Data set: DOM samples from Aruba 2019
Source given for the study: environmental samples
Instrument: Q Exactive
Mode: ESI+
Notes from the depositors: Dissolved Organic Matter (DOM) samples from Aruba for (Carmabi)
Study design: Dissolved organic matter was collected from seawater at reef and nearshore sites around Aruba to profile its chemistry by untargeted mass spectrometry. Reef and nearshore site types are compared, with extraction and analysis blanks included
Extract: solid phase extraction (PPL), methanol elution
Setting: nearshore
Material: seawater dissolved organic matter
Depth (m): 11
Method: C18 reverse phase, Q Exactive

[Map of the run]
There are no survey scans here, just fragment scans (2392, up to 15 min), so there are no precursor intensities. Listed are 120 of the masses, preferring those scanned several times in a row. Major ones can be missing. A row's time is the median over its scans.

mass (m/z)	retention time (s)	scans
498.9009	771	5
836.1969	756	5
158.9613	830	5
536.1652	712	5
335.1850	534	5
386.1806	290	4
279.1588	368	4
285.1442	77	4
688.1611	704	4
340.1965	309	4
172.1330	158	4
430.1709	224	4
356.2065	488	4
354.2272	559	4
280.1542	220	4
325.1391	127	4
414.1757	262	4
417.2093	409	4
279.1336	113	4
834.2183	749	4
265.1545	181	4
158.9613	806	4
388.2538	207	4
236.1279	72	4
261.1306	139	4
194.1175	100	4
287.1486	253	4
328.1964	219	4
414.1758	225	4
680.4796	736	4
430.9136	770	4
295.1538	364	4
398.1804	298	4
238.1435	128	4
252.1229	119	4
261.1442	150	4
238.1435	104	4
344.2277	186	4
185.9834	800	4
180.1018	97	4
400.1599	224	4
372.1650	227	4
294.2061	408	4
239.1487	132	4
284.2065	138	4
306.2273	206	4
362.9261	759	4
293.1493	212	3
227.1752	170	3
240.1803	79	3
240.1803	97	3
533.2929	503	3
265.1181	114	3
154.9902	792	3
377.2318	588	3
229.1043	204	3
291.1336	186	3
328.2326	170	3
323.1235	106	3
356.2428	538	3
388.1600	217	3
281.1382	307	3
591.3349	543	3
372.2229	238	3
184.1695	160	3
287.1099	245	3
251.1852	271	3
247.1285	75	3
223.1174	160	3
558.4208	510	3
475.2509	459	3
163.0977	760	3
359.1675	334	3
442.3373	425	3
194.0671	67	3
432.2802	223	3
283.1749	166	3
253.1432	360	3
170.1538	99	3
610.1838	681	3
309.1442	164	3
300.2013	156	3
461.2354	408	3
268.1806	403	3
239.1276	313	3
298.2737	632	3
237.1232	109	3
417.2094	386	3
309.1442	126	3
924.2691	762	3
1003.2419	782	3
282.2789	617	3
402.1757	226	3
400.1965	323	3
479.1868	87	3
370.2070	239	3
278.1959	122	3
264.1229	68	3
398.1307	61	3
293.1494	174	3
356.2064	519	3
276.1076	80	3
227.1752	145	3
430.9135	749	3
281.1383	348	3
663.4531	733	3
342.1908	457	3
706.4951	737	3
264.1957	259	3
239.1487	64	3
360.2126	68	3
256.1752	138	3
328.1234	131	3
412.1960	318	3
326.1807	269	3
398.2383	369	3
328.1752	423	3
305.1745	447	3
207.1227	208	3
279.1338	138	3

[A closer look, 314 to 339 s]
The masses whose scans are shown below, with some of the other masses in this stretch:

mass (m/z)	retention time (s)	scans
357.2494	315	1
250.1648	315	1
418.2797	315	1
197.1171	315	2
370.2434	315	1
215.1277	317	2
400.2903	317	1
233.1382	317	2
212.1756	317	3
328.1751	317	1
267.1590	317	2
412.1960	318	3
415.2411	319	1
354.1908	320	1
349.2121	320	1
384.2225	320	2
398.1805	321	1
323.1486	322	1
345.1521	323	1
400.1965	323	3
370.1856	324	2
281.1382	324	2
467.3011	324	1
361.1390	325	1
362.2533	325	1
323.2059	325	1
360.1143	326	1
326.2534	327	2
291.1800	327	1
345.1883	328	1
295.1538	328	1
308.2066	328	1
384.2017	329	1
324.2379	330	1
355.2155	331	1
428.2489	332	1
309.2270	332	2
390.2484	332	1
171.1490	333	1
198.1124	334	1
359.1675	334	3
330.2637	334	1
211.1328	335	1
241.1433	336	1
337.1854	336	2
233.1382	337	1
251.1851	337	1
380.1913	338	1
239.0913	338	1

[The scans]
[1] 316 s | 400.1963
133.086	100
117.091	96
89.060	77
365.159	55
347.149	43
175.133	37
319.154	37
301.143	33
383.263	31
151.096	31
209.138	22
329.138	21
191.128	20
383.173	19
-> Likely formula C19H26O8 ([M+NH4]+, ion C19H30NO8+). Confidence 0.94.
Peak formulas, by exact mass:
m/z 89.060 C4H9O2+
m/z 117.091 C6H13O2+
m/z 133.086 C6H13O3+
m/z 151.096 C6H15O4+
m/z 175.133 C9H19O3+
m/z 191.128 C9H19O4+
m/z 209.138 C9H21O5+
m/z 301.143 C18H21O4+
m/z 319.154 C18H23O5+
m/z 329.138 C19H21O5+
m/z 347.149 C19H23O6+
m/z 365.159 C19H25O7+

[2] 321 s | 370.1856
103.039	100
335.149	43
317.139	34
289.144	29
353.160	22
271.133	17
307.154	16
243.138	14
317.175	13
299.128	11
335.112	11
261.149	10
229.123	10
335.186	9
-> Likely formula C18H24O7 ([M+NH4]+, ion C18H28NO7+). Confidence 0.95.
Peak formulas, by exact mass:
m/z 103.039 C4H7O3+
m/z 229.123 C15H17O2+
m/z 243.138 C16H19O2+
m/z 261.149 C16H21O3+
m/z 271.133 C17H19O3+
m/z 289.144 C17H21O4+
m/z 299.128 C18H19O4+
m/z 307.154 C17H23O5+
m/z 317.139 C18H21O5+
m/z 335.149 C18H23O6+
m/z 353.160 C18H25O7+

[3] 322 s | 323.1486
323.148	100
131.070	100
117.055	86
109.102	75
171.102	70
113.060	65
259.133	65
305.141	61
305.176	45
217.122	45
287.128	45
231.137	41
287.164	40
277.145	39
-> Ion formula C17H23O6+; adduct and structure open. Confidence 0.99.
Peak formulas, by exact mass:
m/z 109.102 C8H13+
m/z 113.060 C6H9O2+
m/z 117.055 C5H9O3+
m/z 131.070 C6H11O3+
m/z 171.102 C9H15O3+
m/z 217.122 C14H17O2+
m/z 231.137 C15H19O2+
m/z 259.133 C16H19O3+
m/z 277.145 C16H21O4+
m/z 287.128 C17H19O4+
m/z 323.148 C17H23O6+ (precursor)

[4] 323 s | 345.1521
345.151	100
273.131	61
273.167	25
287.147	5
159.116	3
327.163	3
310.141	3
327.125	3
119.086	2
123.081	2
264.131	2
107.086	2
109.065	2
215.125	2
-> Ion formula probably C14H26NaO8+. Confidence 0.53.
Peak formulas, by exact mass:
m/z 119.086 C9H11+
m/z 159.116 C12H15+
m/z 273.131 C11H22NaO6+
m/z 273.167 C12H26NaO5+
m/z 287.147 C12H24NaO6+
m/z 345.151 C14H26NaO8+ (precursor)

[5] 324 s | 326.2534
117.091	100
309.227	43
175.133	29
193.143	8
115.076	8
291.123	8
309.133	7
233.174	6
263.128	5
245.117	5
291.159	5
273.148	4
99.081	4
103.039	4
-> Likely formula C15H32O6 ([M+NH4]+, ion C15H36NO6+). Confidence 0.99. Likely class: Organooxygen compounds.
Peak formulas, by exact mass:
m/z 99.081 C6H11O+
m/z 103.039 C4H7O3+
m/z 115.076 C6H11O2+
m/z 117.091 C6H13O2+
m/z 175.133 C9H19O3+
m/z 193.143 C9H21O4+
m/z 233.174 C12H25O4+
m/z 309.227 C15H33O6+

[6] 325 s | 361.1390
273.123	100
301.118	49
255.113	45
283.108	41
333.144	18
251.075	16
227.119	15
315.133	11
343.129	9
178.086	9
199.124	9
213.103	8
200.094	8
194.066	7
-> Likely formula C18H20N2O6 ([M+H]+, ion C18H21N2O6+). Confidence 0.94.
Peak formulas, by exact mass:
m/z 178.086 C10H12NO2+
m/z 194.066 C6H12NO6+
m/z 199.124 C13H15N2+
m/z 213.103 C13H13N2O+
m/z 227.119 C14H15N2O+
m/z 255.113 C15H15N2O2+
m/z 273.123 C15H17N2O3+
m/z 283.108 C16H15N2O3+
m/z 301.118 C16H17N2O4+
m/z 333.144 C17H21N2O5+
m/z 343.129 C18H19N2O5+
Structure candidates for C18H20N2O6 [M+H]+, most likely first:
CC1=C(CCC(=O)O)C(=Cc2[nH]c(C=O)c(C)c2CCC(=O)O)NC1=O (in silico), p=0.09
Cc1c(-c2[nH]c(C=O)c(CCC(=O)O)c2C)[nH]c(C=O)c1CCC(=O)O (in silico), p=0.03
Cc1c(C=O)[nH]c(-c2[nH]c(C=O)c(C)c2CCC(=O)O)c1CCC(=O)O (in silico), p=0.03
not listed, p=0.85

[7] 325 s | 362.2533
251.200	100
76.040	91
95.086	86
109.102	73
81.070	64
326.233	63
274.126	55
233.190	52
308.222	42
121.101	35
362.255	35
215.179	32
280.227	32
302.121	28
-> Likely formula C18H35NO6 ([M+H]+, ion C18H36NO6+). Confidence 0.97. Likely class: Carboxylic acids and derivatives.
Peak formulas, by exact mass:
m/z 76.040 C2H6NO2+
m/z 81.070 C6H9+
m/z 95.086 C7H11+
m/z 109.102 C8H13+
m/z 121.101 C9H13+
m/z 215.179 C16H23+
m/z 233.190 C16H25O+
m/z 251.200 C16H27O2+
m/z 280.227 C17H30NO2+
m/z 308.222 C18H30NO3+
m/z 326.233 C18H32NO4+
m/z 362.255 C18H36NO6+ (precursor)
Structure candidates for C18H35NO6 [M+H]+, most likely first:
O=C(O)CNC(=O)CCCCCCCC(O)C(O)CCCCCCO (in silico), p=0.16
not listed, p=0.84

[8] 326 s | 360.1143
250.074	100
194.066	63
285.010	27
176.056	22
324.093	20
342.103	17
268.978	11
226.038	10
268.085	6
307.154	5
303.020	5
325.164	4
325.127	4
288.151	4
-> Neutral losses: 2 H2O to 324.093. Formula candidates: C12H26NO7S2+ 0.71. Top candidate: [M+H]+ of C12H25NO7S2. Under C12H26NO7S2+: assigned product ions: 324.093 C12H22NO5S2+, 268.085 C9H18NO6S+, 250.074 C9H16NO5S+, 226.038 C6H12NO6S+.

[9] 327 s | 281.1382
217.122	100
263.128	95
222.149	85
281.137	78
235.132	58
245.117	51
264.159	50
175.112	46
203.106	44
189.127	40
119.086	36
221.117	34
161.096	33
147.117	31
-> Likely formula C15H20O5 ([M+H]+, ion C15H21O5+). Confidence 0.93.
Peak formulas, by exact mass:
m/z 119.086 C9H11+
m/z 147.117 C11H15+
m/z 161.096 C11H13O+
m/z 175.112 C12H15O+
m/z 189.127 C13H17O+
m/z 203.106 C13H15O2+
m/z 217.122 C14H17O2+
m/z 221.117 C13H17O3+
m/z 235.132 C14H19O3+
m/z 245.117 C15H17O3+
m/z 263.128 C15H19O4+
m/z 281.137 C15H21O5+ (precursor)

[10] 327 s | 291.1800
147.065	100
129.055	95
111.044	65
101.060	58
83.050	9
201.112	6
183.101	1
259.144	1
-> Likely formula C14H26O6 ([M+H]+, ion C14H27O6+). Confidence 0.99.
Peak formulas, by exact mass:
m/z 83.050 C5H7O+
m/z 101.060 C5H9O2+
m/z 111.044 C6H7O2+
m/z 129.055 C6H9O3+
m/z 147.065 C6H11O4+
m/z 201.112 C10H17O4+

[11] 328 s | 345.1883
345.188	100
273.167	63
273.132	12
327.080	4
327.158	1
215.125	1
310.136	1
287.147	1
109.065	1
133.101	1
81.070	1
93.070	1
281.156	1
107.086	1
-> Ion formula probably C15H30NaO7+. This ion alone may not settle the call. Confidence 0.57.
Peak formulas, by exact mass:
m/z 273.132 C11H22NaO6+
m/z 273.167 C12H26NaO5+
m/z 345.188 C15H30NaO7+ (precursor)

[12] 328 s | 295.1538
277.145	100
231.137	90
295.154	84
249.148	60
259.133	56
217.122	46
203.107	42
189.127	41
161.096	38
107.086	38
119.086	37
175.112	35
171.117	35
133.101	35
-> Likely formula C16H22O5 ([M+H]+, ion C16H23O5+). Confidence 0.82.
Peak formulas, by exact mass:
m/z 107.086 C8H11+
m/z 119.086 C9H11+
m/z 133.101 C10H13+
m/z 161.096 C11H13O+
m/z 171.117 C13H15+
m/z 175.112 C12H15O+
m/z 189.127 C13H17O+
m/z 203.107 C13H15O2+
m/z 217.122 C14H17O2+
m/z 259.133 C16H19O3+
m/z 277.145 C16H21O4+
m/z 295.154 C16H23O5+ (precursor)
Structure candidates for C16H22O5 [M+H]+, most likely first:
CC1=C(C=O)OC2OC3(C)CCC4C(C)CCC1C24OO3, p=0.12
CC=C1C(=O)OC2OC3(C)CCC4C(C)CCC1C24OO3, p=0.03
not listed, p=0.85

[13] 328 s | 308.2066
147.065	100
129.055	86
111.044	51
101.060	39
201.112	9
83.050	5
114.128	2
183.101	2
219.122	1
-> Appears at about the same time as scan 10, and the two masses fit one molecule, C14H26O6, as [M+H]+ there and [M+NH4]+ here. The ion is then C14H30NO6+.
Peak formulas, by exact mass:
m/z 83.050 C5H7O+
m/z 101.060 C5H9O2+
m/z 111.044 C6H7O2+
m/z 129.055 C6H9O3+
m/z 147.065 C6H11O4+

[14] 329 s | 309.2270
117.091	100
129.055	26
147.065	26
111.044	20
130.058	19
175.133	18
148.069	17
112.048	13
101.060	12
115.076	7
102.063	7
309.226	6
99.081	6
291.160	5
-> Likely formula C15H32O6 ([M+H]+, ion C15H33O6+). Confidence 1.00.
Peak formulas, by exact mass:
m/z 99.081 C6H11O+
m/z 101.060 C5H9O2+
m/z 111.044 C6H7O2+
m/z 115.076 C6H11O2+
m/z 117.091 C6H13O2+
m/z 129.055 C6H9O3+
m/z 147.065 C6H11O4+
m/z 175.133 C9H19O3+
m/z 309.226 C15H33O6+ (precursor)

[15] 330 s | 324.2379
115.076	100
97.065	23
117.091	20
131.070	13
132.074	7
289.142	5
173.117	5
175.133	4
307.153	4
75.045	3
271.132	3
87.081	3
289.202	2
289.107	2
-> Likely formula C15H30O6 ([M+NH4]+, ion C15H34NO6+). Confidence 0.99.
Peak formulas, by exact mass:
m/z 97.065 C6H9O+
m/z 115.076 C6H11O2+
m/z 117.091 C6H13O2+
m/z 131.070 C6H11O3+
m/z 173.117 C9H17O3+
m/z 175.133 C9H19O3+

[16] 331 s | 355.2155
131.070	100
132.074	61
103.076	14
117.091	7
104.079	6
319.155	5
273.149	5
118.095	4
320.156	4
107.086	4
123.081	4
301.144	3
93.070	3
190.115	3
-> Small ions: 131.070 C6H11O3+, 117.091 C6H13O2+, 103.076 C5H11O2+.

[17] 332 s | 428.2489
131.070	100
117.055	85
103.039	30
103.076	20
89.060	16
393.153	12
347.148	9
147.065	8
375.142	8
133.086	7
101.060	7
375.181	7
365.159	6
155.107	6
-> Ion formula probably C18H38NO10+. Confidence 0.64.
Peak formulas, by exact mass:
m/z 89.060 C4H9O2+
m/z 101.060 C5H9O2+
m/z 103.039 C4H7O3+
m/z 103.076 C5H11O2+
m/z 117.055 C5H9O3+
m/z 131.070 C6H11O3+
m/z 133.086 C6H13O3+
m/z 147.065 C6H11O4+
m/z 155.107 C9H15O2+

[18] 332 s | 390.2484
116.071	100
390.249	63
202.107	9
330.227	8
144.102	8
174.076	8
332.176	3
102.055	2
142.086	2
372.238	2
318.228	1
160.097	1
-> Ion formula probably C19H36NO7+. Confidence 0.80.
Peak formulas, by exact mass:
m/z 116.071 C5H10NO2+
m/z 144.102 C7H14NO2+
m/z 174.076 C7H12NO4+
m/z 202.107 C9H16NO4+
m/z 330.227 C17H32NO5+
m/z 390.249 C19H36NO7+ (precursor)

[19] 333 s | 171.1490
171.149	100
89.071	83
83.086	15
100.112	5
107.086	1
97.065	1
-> Likely formula C9H18N2O ([M+H]+, ion C9H19N2O+). Confidence 0.94.
Peak formulas, by exact mass:
m/z 83.086 C6H11+
m/z 89.071 C3H9N2O+
m/z 100.112 C6H14N+
m/z 171.149 C9H19N2O+ (precursor)
Structure candidates for C9H18N2O [M+H]+, most likely first:
2-amino-N-cyclohexylpropanamide, CC(N)C(=O)NC1CCCCC1, p=0.08
2-(methylamino)-N-(1-methylcyclopentyl)acetamide, CNCC(=O)NC1(C)CCCC1, p=0.04
1-Cyclohexyl-3-ethylurea, CCNC(=O)NC1CCCCC1, p=0.04
not listed, p=0.84

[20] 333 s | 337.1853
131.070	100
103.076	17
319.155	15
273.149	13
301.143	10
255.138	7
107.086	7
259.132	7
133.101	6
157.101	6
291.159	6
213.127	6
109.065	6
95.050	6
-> Ion formula probably C15H29O8+. Confidence 0.65.
Peak formulas, by exact mass:
m/z 95.050 C6H7O+
m/z 103.076 C5H11O2+
m/z 107.086 C8H11+
m/z 109.065 C7H9O+
m/z 131.070 C6H11O3+
m/z 133.101 C10H13+
m/z 157.101 C12H13+

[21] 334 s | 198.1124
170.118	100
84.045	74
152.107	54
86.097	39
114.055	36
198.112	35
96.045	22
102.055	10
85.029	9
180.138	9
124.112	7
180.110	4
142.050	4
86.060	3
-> Ion formula C10H16NO3+; adduct and structure open. Confidence 1.00. Likely class: Carboxylic acids and derivatives.
Peak formulas, by exact mass:
m/z 84.045 C4H6NO+
m/z 85.029 C4H5O2+
m/z 86.097 C5H12N+
m/z 96.045 C5H6NO+
m/z 102.055 C4H8NO2+
m/z 114.055 C5H8NO2+
m/z 124.112 C8H14N+
m/z 152.107 C9H14NO+
m/z 170.118 C9H16NO2+
m/z 198.112 C10H16NO3+ (precursor)

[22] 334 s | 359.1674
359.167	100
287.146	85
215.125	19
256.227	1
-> Likely formula C15H28O8 ([M+Na]+, ion C15H28NaO8+). Confidence 0.98. Likely class: Carboxylic acids and derivatives.
Peak formulas, by exact mass:
m/z 215.125 C9H20NaO4+
m/z 287.146 C12H24NaO6+
m/z 359.167 C15H28NaO8+ (precursor)
Structure candidates for C15H28O8 [M+Na]+, most likely first:
C=COCCOCCOCCOCCOCCOCCC(=O)O, p=0.12
not listed, p=0.88

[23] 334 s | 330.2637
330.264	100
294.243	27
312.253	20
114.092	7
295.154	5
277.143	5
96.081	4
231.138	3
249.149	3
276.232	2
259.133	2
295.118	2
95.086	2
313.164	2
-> Likely formula C18H35NO4 ([M+H]+, ion C18H36NO4+). Confidence 0.91.
Peak formulas, by exact mass:
m/z 95.086 C7H11+
m/z 96.081 C6H10N+
m/z 114.092 C6H12NO+
m/z 276.232 C18H30NO+
m/z 294.243 C18H32NO2+
m/z 312.253 C18H34NO3+
m/z 330.264 C18H36NO4+ (precursor)

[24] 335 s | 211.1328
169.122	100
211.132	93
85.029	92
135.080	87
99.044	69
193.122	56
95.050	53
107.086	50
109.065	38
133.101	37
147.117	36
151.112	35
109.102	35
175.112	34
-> Likely formula C12H18O3 ([M+H]+, ion C12H19O3+). Confidence 0.94.
Peak formulas, by exact mass:
m/z 85.029 C4H5O2+
m/z 95.050 C6H7O+
m/z 99.044 C5H7O2+
m/z 107.086 C8H11+
m/z 109.065 C7H9O+
m/z 109.102 C8H13+
m/z 133.101 C10H13+
m/z 135.080 C9H11O+
m/z 147.117 C11H15+
m/z 151.112 C10H15O+
m/z 169.122 C10H17O2+
m/z 175.112 C12H15O+
m/z 193.122 C12H17O2+
m/z 211.132 C12H19O3+ (precursor)

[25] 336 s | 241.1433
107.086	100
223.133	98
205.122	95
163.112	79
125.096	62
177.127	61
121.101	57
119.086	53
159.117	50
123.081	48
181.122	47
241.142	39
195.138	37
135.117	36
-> Likely formula C13H20O4 ([M+H]+, ion C13H21O4+). Confidence 0.85.
Peak formulas, by exact mass:
m/z 107.086 C8H11+
m/z 119.086 C9H11+
m/z 121.101 C9H13+
m/z 123.081 C8H11O+
m/z 125.096 C8H13O+
m/z 135.117 C10H15+
m/z 159.117 C12H15+
m/z 163.112 C11H15O+
m/z 177.127 C12H17O+
m/z 181.122 C11H17O2+
m/z 195.138 C12H19O2+
m/z 205.122 C13H17O2+
m/z 223.133 C13H19O3+
m/z 241.142 C13H21O4+ (precursor)

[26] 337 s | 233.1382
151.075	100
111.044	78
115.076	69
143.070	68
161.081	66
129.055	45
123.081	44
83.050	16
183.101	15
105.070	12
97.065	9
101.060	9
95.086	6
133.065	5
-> Likely formula C11H20O5 ([M+H]+, ion C11H21O5+). Confidence 0.99. Likely class: Hydroxy acids and derivatives.
Peak formulas, by exact mass:
m/z 83.050 C5H7O+
m/z 95.086 C7H11+
m/z 97.065 C6H9O+
m/z 101.060 C5H9O2+
m/z 105.070 C8H9+
m/z 111.044 C6H7O2+
m/z 115.076 C6H11O2+
m/z 123.081 C8H11O+
m/z 129.055 C6H9O3+
m/z 133.065 C9H9O+
m/z 143.070 C7H11O3+
m/z 151.075 C9H11O2+
m/z 161.081 C7H13O4+
m/z 183.101 C10H15O3+
Structure candidates for C11H20O5 [M+H]+, most likely first:
6-O-(4-hydroxybutyl) 1-O-methyl hexanedioate, COC(=O)CCCCC(=O)OCCCCO, p=0.15
7-(4-hydroxybutoxy)-7-oxoheptanoic acid, O=C(O)CCCCCC(=O)OCCCCO, p=0.09
7-(3-hydroxybutoxy)-7-oxoheptanoic acid, CC(O)CCOC(=O)CCCCCC(=O)O, p=0.04
not listed, p=0.72

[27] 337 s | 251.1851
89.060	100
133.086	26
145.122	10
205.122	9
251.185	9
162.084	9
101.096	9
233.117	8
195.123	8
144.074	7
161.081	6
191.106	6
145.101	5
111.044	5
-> [M+H]+ of C12H26O5; a weak lead is Tetraethyleneglycol monobutyl ether, CCCCOCCOCCOCCOCCO or something close to it. Confidence 0.57. Likely class: Organooxygen compounds.
Peak formulas, by exact mass:
m/z 89.060 C4H9O2+
m/z 101.096 C6H13O+
m/z 111.044 C6H7O2+
m/z 133.086 C6H13O3+
m/z 145.122 C8H17O2+
m/z 195.123 C8H19O5+
m/z 251.185 C12H27O5+ (precursor)
Structure candidates for C12H26O5 [M+H]+, most likely first:
Tetraethyleneglycol monobutyl ether, CCCCOCCOCCOCCOCCO, p=0.41
not listed, p=0.59

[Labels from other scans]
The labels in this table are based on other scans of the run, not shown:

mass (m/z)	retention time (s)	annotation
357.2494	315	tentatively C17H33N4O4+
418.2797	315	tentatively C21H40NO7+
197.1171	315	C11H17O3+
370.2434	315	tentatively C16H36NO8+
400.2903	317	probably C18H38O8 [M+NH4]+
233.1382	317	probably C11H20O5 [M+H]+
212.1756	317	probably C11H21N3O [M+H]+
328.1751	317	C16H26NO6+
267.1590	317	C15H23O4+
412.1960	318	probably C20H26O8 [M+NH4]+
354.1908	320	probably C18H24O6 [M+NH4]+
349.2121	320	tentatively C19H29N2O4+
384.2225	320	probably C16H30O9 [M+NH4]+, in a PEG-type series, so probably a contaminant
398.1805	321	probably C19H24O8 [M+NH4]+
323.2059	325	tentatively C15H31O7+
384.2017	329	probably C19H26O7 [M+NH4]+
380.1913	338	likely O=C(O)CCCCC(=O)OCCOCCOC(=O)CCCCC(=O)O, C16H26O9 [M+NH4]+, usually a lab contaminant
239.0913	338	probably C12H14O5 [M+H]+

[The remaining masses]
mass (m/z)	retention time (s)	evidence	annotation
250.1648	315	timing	probably [M+NH4]+ of the molecule that gives 233.1382 (C11H20O5)
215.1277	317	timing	probably [M+H-H2O]+ of the molecule that gives 233.1382 (C11H20O5)
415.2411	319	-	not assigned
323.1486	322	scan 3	C17H23O6+
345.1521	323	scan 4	tentatively C14H26NaO8+
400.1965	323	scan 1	probably C19H26O8 [M+NH4]+
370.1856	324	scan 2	probably C18H24O7 [M+NH4]+
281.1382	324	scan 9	probably C15H20O5 [M+H]+
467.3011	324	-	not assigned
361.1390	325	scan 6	probably C18H20N2O6 [M+H]+
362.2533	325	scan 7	probably C18H35NO6 [M+H]+
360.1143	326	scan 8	not assigned
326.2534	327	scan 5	probably C15H32O6 [M+NH4]+, in a PEG-type series, so probably a contaminant
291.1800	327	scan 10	probably C14H26O6 [M+H]+
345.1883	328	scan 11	tentatively C15H30NaO7+
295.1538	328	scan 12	probably C16H22O5 [M+H]+
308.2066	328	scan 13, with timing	probably [M+NH4]+ of the molecule that gives 291.1800 (C14H26O6)
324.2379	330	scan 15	probably C15H30O6 [M+NH4]+
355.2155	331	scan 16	not assigned
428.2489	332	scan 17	tentatively C18H38NO10+, in a PEG-type series, so probably a contaminant
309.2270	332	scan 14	probably C15H32O6 [M+H]+
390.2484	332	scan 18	tentatively C19H36NO7+
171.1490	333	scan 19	probably C9H18N2O [M+H]+
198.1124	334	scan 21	C10H16NO3+
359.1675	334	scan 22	probably C15H28O8 [M+Na]+
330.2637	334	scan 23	probably C18H35NO4 [M+H]+
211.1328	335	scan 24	probably C12H18O3 [M+H]+
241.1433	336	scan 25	probably C13H20O4 [M+H]+
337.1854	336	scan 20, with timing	probably [M+H]+ of the molecule that gives 359.1675 (C15H28O8)
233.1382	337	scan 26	probably C11H20O5 [M+H]+
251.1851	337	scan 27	tentatively Tetraethyleneglycol monobutyl ether or an isomer, C12H26O5 [M+H]+, usually a lab contaminant

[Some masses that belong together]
- At 317 s, 3 masses probably come from one molecule, C11H20O5: 233.1382 [M+H]+, 250.1648 [M+NH4]+ and 215.1277 [M+H-H2O]+.
- At 327 s, 2 masses probably come from one molecule, C14H26O6: 291.1800 [M+H]+ and 308.2066 [M+NH4]+.
- At 334 s, 2 masses probably come from one molecule, C15H28O8: 359.1675 [M+Na]+ and 337.1854 [M+H]+.